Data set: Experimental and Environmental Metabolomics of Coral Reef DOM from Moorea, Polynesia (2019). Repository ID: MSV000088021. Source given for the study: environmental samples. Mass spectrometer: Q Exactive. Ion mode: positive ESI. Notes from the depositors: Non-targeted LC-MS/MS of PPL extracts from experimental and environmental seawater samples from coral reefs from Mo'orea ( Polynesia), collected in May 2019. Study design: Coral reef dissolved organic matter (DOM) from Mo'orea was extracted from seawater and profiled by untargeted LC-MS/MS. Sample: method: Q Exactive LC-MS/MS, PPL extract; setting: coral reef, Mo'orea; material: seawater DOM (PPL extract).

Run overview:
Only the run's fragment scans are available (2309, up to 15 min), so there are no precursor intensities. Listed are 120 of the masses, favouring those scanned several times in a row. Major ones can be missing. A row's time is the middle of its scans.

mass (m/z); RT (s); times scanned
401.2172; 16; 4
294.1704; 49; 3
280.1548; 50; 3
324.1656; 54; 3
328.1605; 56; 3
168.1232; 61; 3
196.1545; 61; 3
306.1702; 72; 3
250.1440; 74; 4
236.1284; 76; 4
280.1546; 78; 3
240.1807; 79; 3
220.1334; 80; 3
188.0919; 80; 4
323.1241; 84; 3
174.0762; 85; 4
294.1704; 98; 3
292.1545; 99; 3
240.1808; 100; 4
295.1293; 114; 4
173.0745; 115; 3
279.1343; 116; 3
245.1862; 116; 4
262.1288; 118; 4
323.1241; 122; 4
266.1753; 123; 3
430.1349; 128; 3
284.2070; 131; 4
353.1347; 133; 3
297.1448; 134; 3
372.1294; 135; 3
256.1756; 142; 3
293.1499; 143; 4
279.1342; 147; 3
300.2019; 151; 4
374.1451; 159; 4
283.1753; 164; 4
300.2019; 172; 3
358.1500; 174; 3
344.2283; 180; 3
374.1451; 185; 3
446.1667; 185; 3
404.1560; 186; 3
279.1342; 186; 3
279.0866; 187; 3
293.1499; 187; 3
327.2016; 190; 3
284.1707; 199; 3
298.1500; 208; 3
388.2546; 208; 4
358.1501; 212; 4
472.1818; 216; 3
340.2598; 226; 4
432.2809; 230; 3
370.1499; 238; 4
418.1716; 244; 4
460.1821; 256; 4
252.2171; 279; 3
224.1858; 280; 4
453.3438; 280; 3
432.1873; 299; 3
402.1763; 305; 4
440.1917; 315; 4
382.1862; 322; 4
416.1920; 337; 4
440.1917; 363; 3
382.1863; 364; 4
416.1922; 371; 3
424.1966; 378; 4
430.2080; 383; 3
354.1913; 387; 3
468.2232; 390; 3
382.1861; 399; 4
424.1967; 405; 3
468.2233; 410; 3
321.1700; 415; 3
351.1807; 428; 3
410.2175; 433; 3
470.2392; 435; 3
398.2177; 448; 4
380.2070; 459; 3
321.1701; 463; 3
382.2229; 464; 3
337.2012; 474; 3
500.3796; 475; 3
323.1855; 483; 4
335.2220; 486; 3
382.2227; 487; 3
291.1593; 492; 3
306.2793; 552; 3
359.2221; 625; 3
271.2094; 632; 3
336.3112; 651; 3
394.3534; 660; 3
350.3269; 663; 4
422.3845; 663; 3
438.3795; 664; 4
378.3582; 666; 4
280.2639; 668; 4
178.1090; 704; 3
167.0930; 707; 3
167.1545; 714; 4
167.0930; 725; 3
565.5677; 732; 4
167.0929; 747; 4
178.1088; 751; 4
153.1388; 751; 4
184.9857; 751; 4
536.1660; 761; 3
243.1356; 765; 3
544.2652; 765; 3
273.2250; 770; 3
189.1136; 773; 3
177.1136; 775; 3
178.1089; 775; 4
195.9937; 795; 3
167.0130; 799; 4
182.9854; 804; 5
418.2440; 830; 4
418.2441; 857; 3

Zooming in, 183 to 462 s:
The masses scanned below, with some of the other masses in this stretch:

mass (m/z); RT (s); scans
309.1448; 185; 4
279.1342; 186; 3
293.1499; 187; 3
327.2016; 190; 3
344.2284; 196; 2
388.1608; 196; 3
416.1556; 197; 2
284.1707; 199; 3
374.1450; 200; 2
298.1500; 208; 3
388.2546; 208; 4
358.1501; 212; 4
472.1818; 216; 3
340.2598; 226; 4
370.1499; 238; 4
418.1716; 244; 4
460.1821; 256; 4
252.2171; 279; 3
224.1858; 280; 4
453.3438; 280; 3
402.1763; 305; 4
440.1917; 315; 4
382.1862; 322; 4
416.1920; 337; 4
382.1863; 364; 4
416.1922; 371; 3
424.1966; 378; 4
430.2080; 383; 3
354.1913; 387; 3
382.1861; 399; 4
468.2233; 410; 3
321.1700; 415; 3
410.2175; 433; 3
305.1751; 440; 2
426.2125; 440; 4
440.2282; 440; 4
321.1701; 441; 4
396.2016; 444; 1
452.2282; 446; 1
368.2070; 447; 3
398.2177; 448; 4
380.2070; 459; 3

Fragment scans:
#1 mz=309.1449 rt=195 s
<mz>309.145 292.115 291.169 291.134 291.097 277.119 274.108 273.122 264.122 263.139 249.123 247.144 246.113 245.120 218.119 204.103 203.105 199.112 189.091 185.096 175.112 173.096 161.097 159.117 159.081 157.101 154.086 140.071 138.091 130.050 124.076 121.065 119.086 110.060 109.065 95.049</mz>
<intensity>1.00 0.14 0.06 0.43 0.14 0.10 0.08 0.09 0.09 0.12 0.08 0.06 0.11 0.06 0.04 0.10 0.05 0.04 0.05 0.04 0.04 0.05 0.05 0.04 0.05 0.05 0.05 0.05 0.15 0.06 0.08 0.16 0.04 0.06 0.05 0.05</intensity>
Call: C15H21N2O5+; most likely C15H20N2O5 as [M+H]+. No structure assigned.
Peak assignments:
309.145: C15H21N2O5+ precursor
291.134: C15H19N2O4+
277.119: C14H17N2O4+
274.108: C15H16NO4+
263.139: C14H19N2O3+
249.123: C13H17N2O3+
247.144: C14H19N2O2+
246.113: C14H16NO3+
218.119: C13H16NO2+
204.103: C12H14NO2+
199.112: C14H15O+
189.091: C12H13O2+
185.096: C13H13O+
175.112: C12H15O+
173.096: C12H13O+
161.097: C11H13O+
159.117: C12H15+
159.081: C11H11O+
157.101: C12H13+
154.086: C8H12NO2+
140.071: C7H10NO2+
138.091: C8H12NO+
130.050: C5H8NO3+
124.076: C7H10NO+
121.065: C8H9O+
119.086: C9H11+
110.060: C6H8NO+
109.065: C7H9O+
95.049: C6H7O+
Chance of each structure for C15H20N2O5 [M+H]+:
CC(=O)NC(CCC(=O)O)C(=O)NCCc1ccc(O)cc1, p=0.08
CC(=O)NC(CCC(=O)NCCc1ccc(O)cc1)C(=O)O (in silico), p=0.07
none of these, p=0.85

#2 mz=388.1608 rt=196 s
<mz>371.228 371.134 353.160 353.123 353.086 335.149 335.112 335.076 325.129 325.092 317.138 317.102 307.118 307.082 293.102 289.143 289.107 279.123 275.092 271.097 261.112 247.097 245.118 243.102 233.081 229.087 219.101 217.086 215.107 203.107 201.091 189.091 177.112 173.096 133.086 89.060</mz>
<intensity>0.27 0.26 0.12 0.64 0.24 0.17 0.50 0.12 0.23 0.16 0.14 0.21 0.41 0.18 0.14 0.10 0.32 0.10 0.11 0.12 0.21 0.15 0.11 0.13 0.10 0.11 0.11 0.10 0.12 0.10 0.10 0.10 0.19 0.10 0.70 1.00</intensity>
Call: C17H26NO9+; most likely C17H22O9 as [M+NH4]+. No structure assigned.
Peak assignments:
371.134: C17H23O9+
353.123: C17H21O8+
335.112: C17H19O7+
325.129: C16H21O7+
325.092: C15H17O8+
317.102: C17H17O6+
307.118: C16H19O6+
307.082: C15H15O7+
293.102: C15H17O6+
289.107: C16H17O5+
279.123: C15H19O5+
275.092: C15H15O5+
271.097: C16H15O4+
261.112: C15H17O4+
247.097: C14H15O4+
245.118: C15H17O3+
243.102: C15H15O3+
229.087: C14H13O3+
219.101: C13H15O3+
215.107: C14H15O2+
203.107: C13H15O2+
201.091: C13H13O2+
189.091: C12H13O2+
177.112: C8H17O4+
173.096: C12H13O+
133.086: C6H13O3+
89.060: C4H9O2+

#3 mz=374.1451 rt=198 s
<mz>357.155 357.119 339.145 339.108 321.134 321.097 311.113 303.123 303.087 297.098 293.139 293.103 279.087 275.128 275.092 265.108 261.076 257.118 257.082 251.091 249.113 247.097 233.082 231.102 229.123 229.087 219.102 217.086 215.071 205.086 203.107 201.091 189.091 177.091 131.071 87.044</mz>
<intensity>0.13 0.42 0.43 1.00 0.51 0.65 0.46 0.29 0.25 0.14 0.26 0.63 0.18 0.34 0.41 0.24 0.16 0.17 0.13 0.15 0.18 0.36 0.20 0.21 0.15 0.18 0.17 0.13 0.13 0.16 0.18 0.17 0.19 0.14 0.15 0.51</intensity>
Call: C16H24NO9+; most likely C16H20O9 as [M+NH4]+. No structure assigned.
Peak assignments:
357.119: C16H21O9+
339.108: C16H19O8+
321.097: C16H17O7+
311.113: C15H19O7+
303.087: C16H15O6+
297.098: C14H17O7+
293.103: C15H17O6+
279.087: C14H15O6+
275.092: C15H15O5+
265.108: C14H17O5+
261.076: C14H13O5+
257.082: C15H13O4+
251.091: C13H15O5+
249.113: C14H17O4+
247.097: C14H15O4+
233.082: C13H13O4+
231.102: C14H15O3+
229.123: C15H17O2+
229.087: C14H13O3+
219.102: C13H15O3+
217.086: C13H13O3+
215.071: C13H11O3+
205.086: C12H13O3+
203.107: C13H15O2+
201.091: C13H13O2+
189.091: C12H13O2+
177.091: C11H13O2+
131.071: C6H11O3+
87.044: C4H7O2+

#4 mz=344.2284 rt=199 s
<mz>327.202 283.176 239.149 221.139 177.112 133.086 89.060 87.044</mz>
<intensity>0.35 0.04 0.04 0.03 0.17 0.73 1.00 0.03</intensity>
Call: [M+NH4]+ of C14H30O8: heptaethylene glycol, OCCOCCOCCOCCOCCOCCOCCO.
Peak assignments:
327.202: C14H31O8+
177.112: C8H17O4+
133.086: C6H13O3+
89.060: C4H9O2+
Chance of each structure for C14H30O8 [M+NH4]+:
heptaethylene glycol, OCCOCCOCCOCCOCCOCCOCCO, p=0.96
none of these, p=0.04

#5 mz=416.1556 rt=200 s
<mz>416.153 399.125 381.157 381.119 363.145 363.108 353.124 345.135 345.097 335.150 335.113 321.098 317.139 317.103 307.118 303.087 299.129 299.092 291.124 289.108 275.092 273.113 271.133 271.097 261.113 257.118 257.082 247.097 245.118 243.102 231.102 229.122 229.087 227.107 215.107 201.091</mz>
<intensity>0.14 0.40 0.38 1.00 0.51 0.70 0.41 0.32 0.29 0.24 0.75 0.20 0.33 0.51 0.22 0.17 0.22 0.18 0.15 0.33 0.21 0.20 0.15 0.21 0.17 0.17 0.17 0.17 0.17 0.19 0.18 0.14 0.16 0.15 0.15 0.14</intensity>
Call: C18H26NO10+; most likely C18H22O10 as [M+NH4]+. No structure assigned.
Peak assignments:
416.153: C18H26NO10+ precursor
381.119: C18H21O9+
363.108: C18H19O8+
353.124: C17H21O8+
345.097: C18H17O7+
335.113: C17H19O7+
321.098: C16H17O7+
317.103: C17H17O6+
307.118: C16H19O6+
303.087: C16H15O6+
299.092: C17H15O5+
291.124: C16H19O5+
289.108: C16H17O5+
275.092: C15H15O5+
273.113: C16H17O4+
271.133: C17H19O3+
271.097: C16H15O4+
261.113: C15H17O4+
257.118: C16H17O3+
257.082: C15H13O4+
247.097: C14H15O4+
245.118: C15H17O3+
243.102: C15H15O3+
231.102: C14H15O3+
229.122: C15H17O2+
227.107: C15H15O2+
215.107: C14H15O2+
201.091: C13H13O2+

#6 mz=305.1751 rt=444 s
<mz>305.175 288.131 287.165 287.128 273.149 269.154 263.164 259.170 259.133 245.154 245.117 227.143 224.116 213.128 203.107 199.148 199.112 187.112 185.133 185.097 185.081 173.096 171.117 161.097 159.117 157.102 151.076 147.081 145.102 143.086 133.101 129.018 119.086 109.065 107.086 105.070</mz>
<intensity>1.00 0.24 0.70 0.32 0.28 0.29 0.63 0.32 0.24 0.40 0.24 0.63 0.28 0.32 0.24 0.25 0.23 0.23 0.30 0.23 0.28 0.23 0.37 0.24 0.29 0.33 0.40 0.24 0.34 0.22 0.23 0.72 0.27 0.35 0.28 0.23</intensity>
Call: Ion formula C18H25O4+; adduct and structure open.
Peak assignments:
305.175: C18H25O4+ precursor
287.165: C18H23O3+
273.149: C17H21O3+
269.154: C18H21O2+
263.164: C16H23O3+
259.170: C17H23O2+
259.133: C16H19O3+
245.154: C16H21O2+
245.117: C15H17O3+
227.143: C16H19O+
213.128: C15H17O+
203.107: C13H15O2+
199.148: C15H19+
199.112: C14H15O+
187.112: C13H15O+
185.133: C14H17+
185.097: C13H13O+
185.081: C9H13O4+
173.096: C12H13O+
171.117: C13H15+
161.097: C11H13O+
159.117: C12H15+
157.102: C12H13+
151.076: C9H11O2+
147.081: C10H11O+
145.102: C11H13+
143.086: C11H11+
133.101: C10H13+
129.018: C5H5O4+
119.086: C9H11+
109.065: C7H9O+
107.086: C8H11+
105.070: C8H9+

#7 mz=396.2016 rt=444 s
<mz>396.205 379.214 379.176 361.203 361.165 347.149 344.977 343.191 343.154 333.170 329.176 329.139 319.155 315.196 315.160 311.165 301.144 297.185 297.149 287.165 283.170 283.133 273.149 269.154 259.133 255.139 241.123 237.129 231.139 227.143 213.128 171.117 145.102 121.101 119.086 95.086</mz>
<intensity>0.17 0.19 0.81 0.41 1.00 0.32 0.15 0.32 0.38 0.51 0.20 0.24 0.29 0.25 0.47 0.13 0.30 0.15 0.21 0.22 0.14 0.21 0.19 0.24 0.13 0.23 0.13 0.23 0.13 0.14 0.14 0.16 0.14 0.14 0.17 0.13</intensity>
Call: C20H30NO7+; most likely C20H26O7 as [M+NH4]+. No structure assigned.
Peak assignments:
396.205: C20H30NO7+ precursor
379.176: C20H27O7+
361.165: C20H25O6+
347.149: C19H23O6+
343.154: C20H23O5+
333.170: C19H25O5+
329.139: C19H21O5+
319.155: C18H23O5+
315.160: C19H23O4+
301.144: C18H21O4+
297.149: C19H21O3+
287.165: C18H23O3+
283.170: C19H23O2+
283.133: C18H19O3+
273.149: C17H21O3+
269.154: C18H21O2+
259.133: C16H19O3+
255.139: C17H19O2+
237.129: C17H17O+
231.139: C15H19O2+
227.143: C16H19O+
213.128: C15H17O+
171.117: C13H15+
145.102: C11H13+
121.101: C9H13+
119.086: C9H11+
95.086: C7H11+

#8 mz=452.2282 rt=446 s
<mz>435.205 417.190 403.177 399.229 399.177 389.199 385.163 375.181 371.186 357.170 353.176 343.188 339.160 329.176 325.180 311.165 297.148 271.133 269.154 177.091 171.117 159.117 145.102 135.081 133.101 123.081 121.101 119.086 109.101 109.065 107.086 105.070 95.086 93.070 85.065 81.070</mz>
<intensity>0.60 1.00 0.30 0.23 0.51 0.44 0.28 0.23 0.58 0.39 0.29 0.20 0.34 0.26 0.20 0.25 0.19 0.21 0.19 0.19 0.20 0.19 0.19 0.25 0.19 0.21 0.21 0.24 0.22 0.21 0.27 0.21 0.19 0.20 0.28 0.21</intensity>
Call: C23H34NO8+; most likely C23H30O8 as [M+NH4]+. No structure assigned.
Peak assignments:
417.190: C23H29O7+
375.181: C21H27O6+
371.186: C22H27O5+
357.170: C21H25O5+
353.176: C22H25O4+
339.160: C21H23O4+
329.176: C20H25O4+
325.180: C21H25O3+
311.165: C20H23O3+
271.133: C17H19O3+
269.154: C18H21O2+
177.091: C11H13O2+
171.117: C13H15+
159.117: C12H15+
145.102: C11H13+
135.081: C9H11O+
133.101: C10H13+
123.081: C8H11O+
121.101: C9H13+
119.086: C9H11+
109.101: C8H13+
109.065: C7H9O+
107.086: C8H11+
105.070: C8H9+
95.086: C7H11+
93.070: C7H9+
85.065: C5H9O+
81.070: C6H9+

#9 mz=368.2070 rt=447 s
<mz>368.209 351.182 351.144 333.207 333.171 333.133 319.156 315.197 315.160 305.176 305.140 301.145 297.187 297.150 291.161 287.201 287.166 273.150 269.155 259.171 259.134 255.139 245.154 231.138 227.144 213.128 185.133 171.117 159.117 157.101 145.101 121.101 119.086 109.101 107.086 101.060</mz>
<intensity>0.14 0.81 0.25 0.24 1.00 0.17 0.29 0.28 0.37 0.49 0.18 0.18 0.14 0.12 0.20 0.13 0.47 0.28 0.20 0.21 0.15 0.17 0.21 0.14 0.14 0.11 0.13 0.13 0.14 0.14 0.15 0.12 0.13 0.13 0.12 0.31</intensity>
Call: C19H30NO6+; most likely C19H26O6 as [M+NH4]+. No structure assigned.
Peak assignments:
368.209: C19H30NO6+ precursor
333.171: C19H25O5+
315.160: C19H23O4+
305.176: C18H25O4+
305.140: C17H21O5+
287.166: C18H23O3+
273.150: C17H21O3+
269.155: C18H21O2+
259.134: C16H19O3+
255.139: C17H19O2+
245.154: C16H21O2+
231.138: C15H19O2+
227.144: C16H19O+
185.133: C14H17+
171.117: C13H15+
159.117: C12H15+
157.101: C12H13+
145.101: C11H13+
121.101: C9H13+
119.086: C9H11+
109.101: C8H13+
107.086: C8H11+
101.060: C5H9O2+

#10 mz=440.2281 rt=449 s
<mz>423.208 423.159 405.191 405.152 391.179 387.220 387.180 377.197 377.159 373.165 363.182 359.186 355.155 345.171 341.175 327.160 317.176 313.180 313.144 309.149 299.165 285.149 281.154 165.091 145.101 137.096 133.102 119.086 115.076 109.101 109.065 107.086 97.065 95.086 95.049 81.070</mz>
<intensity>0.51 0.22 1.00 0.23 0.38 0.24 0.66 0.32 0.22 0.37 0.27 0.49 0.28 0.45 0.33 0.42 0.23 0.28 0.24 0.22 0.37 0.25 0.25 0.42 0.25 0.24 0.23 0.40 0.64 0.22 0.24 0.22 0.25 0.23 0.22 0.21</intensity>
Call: C22H34NO8+; most likely C22H30O8 as [M+NH4]+. No structure assigned.
Peak assignments:
405.191: C22H29O7+
387.180: C22H27O6+
377.197: C21H29O6+
373.165: C21H25O6+
363.182: C20H27O6+
359.186: C21H27O5+
355.155: C21H23O5+
345.171: C20H25O5+
341.175: C21H25O4+
327.160: C20H23O4+
317.176: C19H25O4+
313.180: C20H25O3+
313.144: C19H21O4+
309.149: C20H21O3+
299.165: C19H23O3+
281.154: C19H21O2+
165.091: C10H13O2+
145.101: C11H13+
137.096: C9H13O+
133.102: C10H13+
119.086: C9H11+
115.076: C6H11O2+
109.101: C8H13+
109.065: C7H9O+
107.086: C8H11+
97.065: C6H9O+
95.086: C7H11+
95.049: C6H7O+
81.070: C6H9+

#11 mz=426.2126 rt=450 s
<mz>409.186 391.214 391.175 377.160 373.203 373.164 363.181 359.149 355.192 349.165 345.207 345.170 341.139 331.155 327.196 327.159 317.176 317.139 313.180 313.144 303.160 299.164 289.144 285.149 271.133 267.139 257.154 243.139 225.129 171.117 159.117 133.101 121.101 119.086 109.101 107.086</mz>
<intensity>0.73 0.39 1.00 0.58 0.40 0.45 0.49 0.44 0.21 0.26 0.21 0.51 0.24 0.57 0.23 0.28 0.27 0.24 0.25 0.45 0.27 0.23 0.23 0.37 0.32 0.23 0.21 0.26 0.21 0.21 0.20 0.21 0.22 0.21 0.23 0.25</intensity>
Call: C21H32NO8+; most likely C21H28O8 as [M+NH4]+. No structure assigned.
Peak assignments:
409.186: C21H29O8+
391.175: C21H27O7+
377.160: C20H25O7+
373.164: C21H25O6+
363.181: C20H27O6+
359.149: C20H23O6+
349.165: C19H25O6+
345.170: C20H25O5+
341.139: C20H21O5+
331.155: C19H23O5+
327.159: C20H23O4+
317.176: C19H25O4+
317.139: C18H21O5+
313.180: C20H25O3+
313.144: C19H21O4+
303.160: C18H23O4+
299.164: C19H23O3+
289.144: C17H21O4+
285.149: C18H21O3+
267.139: C18H19O2+
257.154: C17H21O2+
243.139: C16H19O2+
225.129: C16H17O+
171.117: C13H15+
159.117: C12H15+
133.101: C10H13+
121.101: C9H13+
119.086: C9H11+
109.101: C8H13+
107.086: C8H11+

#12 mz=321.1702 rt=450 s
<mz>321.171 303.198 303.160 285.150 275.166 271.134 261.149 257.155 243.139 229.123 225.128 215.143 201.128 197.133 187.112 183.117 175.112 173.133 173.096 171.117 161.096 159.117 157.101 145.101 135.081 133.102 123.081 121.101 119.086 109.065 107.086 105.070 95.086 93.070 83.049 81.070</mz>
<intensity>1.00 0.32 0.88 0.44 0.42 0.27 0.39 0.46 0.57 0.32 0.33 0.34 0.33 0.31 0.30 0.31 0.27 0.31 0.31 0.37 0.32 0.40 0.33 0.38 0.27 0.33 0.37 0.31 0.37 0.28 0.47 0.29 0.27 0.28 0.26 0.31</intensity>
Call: Ion formula C18H25O5+; adduct and structure open.
Peak assignments:
321.171: C18H25O5+ precursor
303.160: C18H23O4+
285.150: C18H21O3+
261.149: C16H21O3+
243.139: C16H19O2+
229.123: C15H17O2+
225.128: C16H17O+
215.143: C15H19O+
201.128: C14H17O+
197.133: C15H17+
187.112: C13H15O+
183.117: C14H15+
175.112: C12H15O+
173.133: C13H17+
173.096: C12H13O+
171.117: C13H15+
161.096: C11H13O+
159.117: C12H15+
157.101: C12H13+
145.101: C11H13+
135.081: C9H11O+
133.102: C10H13+
123.081: C8H11O+
121.101: C9H13+
119.086: C9H11+
109.065: C7H9O+
107.086: C8H11+
105.070: C8H9+
95.086: C7H11+
93.070: C7H9+
83.049: C5H7O+
81.070: C6H9+

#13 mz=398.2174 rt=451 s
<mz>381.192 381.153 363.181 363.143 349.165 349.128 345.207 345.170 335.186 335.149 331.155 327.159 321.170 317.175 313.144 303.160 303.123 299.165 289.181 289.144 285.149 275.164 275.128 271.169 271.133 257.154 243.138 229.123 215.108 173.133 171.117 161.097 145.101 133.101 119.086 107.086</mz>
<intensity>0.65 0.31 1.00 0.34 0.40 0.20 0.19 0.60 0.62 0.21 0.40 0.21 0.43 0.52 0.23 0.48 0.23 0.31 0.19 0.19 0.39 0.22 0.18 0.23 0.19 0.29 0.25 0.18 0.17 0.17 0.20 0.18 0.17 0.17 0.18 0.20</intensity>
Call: C20H32NO7+; most likely C20H28O7 as [M+NH4]+. No structure assigned.
Peak assignments:
381.192: C20H29O7+
363.181: C20H27O6+
349.165: C19H25O6+
345.170: C20H25O5+
335.186: C19H27O5+
335.149: C18H23O6+
331.155: C19H23O5+
327.159: C20H23O4+
321.170: C18H25O5+
317.175: C19H25O4+
313.144: C19H21O4+
303.160: C18H23O4+
303.123: C17H19O5+
299.165: C19H23O3+
289.181: C18H25O3+
289.144: C17H21O4+
285.149: C18H21O3+
275.164: C17H23O3+
271.169: C18H23O2+
271.133: C17H19O3+
257.154: C17H21O2+
215.108: C14H15O2+
173.133: C13H17+
171.117: C13H15+
161.097: C11H13O+
145.101: C11H13+
133.101: C10H13+
119.086: C9H11+
107.086: C8H11+

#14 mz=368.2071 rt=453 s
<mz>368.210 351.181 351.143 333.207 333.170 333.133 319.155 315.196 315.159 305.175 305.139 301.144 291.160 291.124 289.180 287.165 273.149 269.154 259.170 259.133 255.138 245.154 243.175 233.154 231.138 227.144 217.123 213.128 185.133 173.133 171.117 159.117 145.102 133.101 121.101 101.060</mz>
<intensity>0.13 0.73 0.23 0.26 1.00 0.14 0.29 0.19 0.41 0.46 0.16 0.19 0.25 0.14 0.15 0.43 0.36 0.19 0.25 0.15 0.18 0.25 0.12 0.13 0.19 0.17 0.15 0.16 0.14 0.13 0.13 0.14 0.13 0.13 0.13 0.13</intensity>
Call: C19H30NO6+; most likely C19H26O6 as [M+NH4]+. No structure assigned.
Peak assignments:
368.210: C19H30NO6+ precursor
351.181: C19H27O6+
333.170: C19H25O5+
319.155: C18H23O5+
315.159: C19H23O4+
305.175: C18H25O4+
305.139: C17H21O5+
301.144: C18H21O4+
291.160: C17H23O4+
291.124: C16H19O5+
289.180: C18H25O3+
287.165: C18H23O3+
273.149: C17H21O3+
269.154: C18H21O2+
259.170: C17H23O2+
259.133: C16H19O3+
255.138: C17H19O2+
245.154: C16H21O2+
243.175: C17H23O+
233.154: C15H21O2+
231.138: C15H19O2+
227.144: C16H19O+
217.123: C14H17O2+
185.133: C14H17+
173.133: C13H17+
171.117: C13H15+
159.117: C12H15+
145.102: C11H13+
133.101: C10H13+
121.101: C9H13+
101.060: C5H9O2+

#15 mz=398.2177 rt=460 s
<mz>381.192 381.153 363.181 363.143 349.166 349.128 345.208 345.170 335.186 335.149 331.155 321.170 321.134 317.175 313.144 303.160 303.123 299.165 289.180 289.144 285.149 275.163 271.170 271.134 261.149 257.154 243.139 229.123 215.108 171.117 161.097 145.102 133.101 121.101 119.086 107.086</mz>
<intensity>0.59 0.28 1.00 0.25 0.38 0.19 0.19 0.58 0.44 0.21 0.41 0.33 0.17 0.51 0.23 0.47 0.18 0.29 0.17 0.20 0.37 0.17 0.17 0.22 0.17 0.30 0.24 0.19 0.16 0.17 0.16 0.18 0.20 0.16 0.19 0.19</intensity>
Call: C20H32NO7+; most likely C20H28O7 as [M+NH4]+. No structure assigned.
Peak assignments:
381.192: C20H29O7+
363.181: C20H27O6+
349.166: C19H25O6+
345.170: C20H25O5+
335.186: C19H27O5+
335.149: C18H23O6+
331.155: C19H23O5+
321.170: C18H25O5+
321.134: C17H21O6+
317.175: C19H25O4+
313.144: C19H21O4+
303.160: C18H23O4+
303.123: C17H19O5+
299.165: C19H23O3+
289.180: C18H25O3+
289.144: C17H21O4+
285.149: C18H21O3+
271.170: C18H23O2+
271.134: C17H19O3+
261.149: C16H21O3+
257.154: C17H21O2+
215.108: C14H15O2+
171.117: C13H15+
161.097: C11H13O+
145.102: C11H13+
133.101: C10H13+
121.101: C9H13+
119.086: C9H11+
107.086: C8H11+

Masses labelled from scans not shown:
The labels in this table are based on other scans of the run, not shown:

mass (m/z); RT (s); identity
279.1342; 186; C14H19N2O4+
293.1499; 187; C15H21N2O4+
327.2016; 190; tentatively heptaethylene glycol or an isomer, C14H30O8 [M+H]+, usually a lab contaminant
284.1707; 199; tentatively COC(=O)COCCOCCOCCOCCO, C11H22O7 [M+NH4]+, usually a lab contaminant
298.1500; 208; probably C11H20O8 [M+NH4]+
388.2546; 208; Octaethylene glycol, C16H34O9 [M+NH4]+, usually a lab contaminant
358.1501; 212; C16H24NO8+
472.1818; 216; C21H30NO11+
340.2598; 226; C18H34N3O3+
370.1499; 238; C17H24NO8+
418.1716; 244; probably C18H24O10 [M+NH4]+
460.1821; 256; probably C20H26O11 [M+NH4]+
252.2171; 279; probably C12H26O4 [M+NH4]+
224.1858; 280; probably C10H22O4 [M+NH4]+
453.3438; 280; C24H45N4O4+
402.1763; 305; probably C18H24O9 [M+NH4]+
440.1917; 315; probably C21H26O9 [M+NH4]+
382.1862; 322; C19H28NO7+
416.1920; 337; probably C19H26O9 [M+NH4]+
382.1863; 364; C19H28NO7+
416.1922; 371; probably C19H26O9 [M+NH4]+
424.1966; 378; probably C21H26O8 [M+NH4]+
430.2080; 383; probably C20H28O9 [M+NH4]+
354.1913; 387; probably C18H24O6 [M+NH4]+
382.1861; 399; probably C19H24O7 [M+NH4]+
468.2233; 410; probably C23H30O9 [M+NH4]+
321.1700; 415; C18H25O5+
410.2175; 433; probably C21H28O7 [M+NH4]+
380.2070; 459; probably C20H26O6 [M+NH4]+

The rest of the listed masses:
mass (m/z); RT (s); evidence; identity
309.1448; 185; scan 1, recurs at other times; probably C15H20N2O5 [M+H]+ (perhaps background, or a peak's tail)
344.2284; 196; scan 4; heptaethylene glycol, C14H30O8 [M+NH4]+, usually a lab contaminant
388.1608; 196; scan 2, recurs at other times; probably C17H22O9 [M+NH4]+ (perhaps background, or a peak's tail)
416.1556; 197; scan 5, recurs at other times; probably C18H22O10 [M+NH4]+ (perhaps background, or a peak's tail)
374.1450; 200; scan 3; probably C16H20O9 [M+NH4]+
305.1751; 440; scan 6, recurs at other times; C18H25O4+ (perhaps background, or a peak's tail)
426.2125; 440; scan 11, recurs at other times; probably C21H28O8 [M+NH4]+ (perhaps background, or a peak's tail)
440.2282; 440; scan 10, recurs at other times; probably C22H30O8 [M+NH4]+ (perhaps background, or a peak's tail)
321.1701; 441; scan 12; C18H25O5+
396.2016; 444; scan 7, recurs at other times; probably C20H26O7 [M+NH4]+ (perhaps background, or a peak's tail)
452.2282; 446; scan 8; probably C23H30O8 [M+NH4]+
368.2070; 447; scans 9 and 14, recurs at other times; probably C19H26O6 [M+NH4]+ (perhaps background, or a peak's tail)
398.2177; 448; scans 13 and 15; probably C20H28O7 [M+NH4]+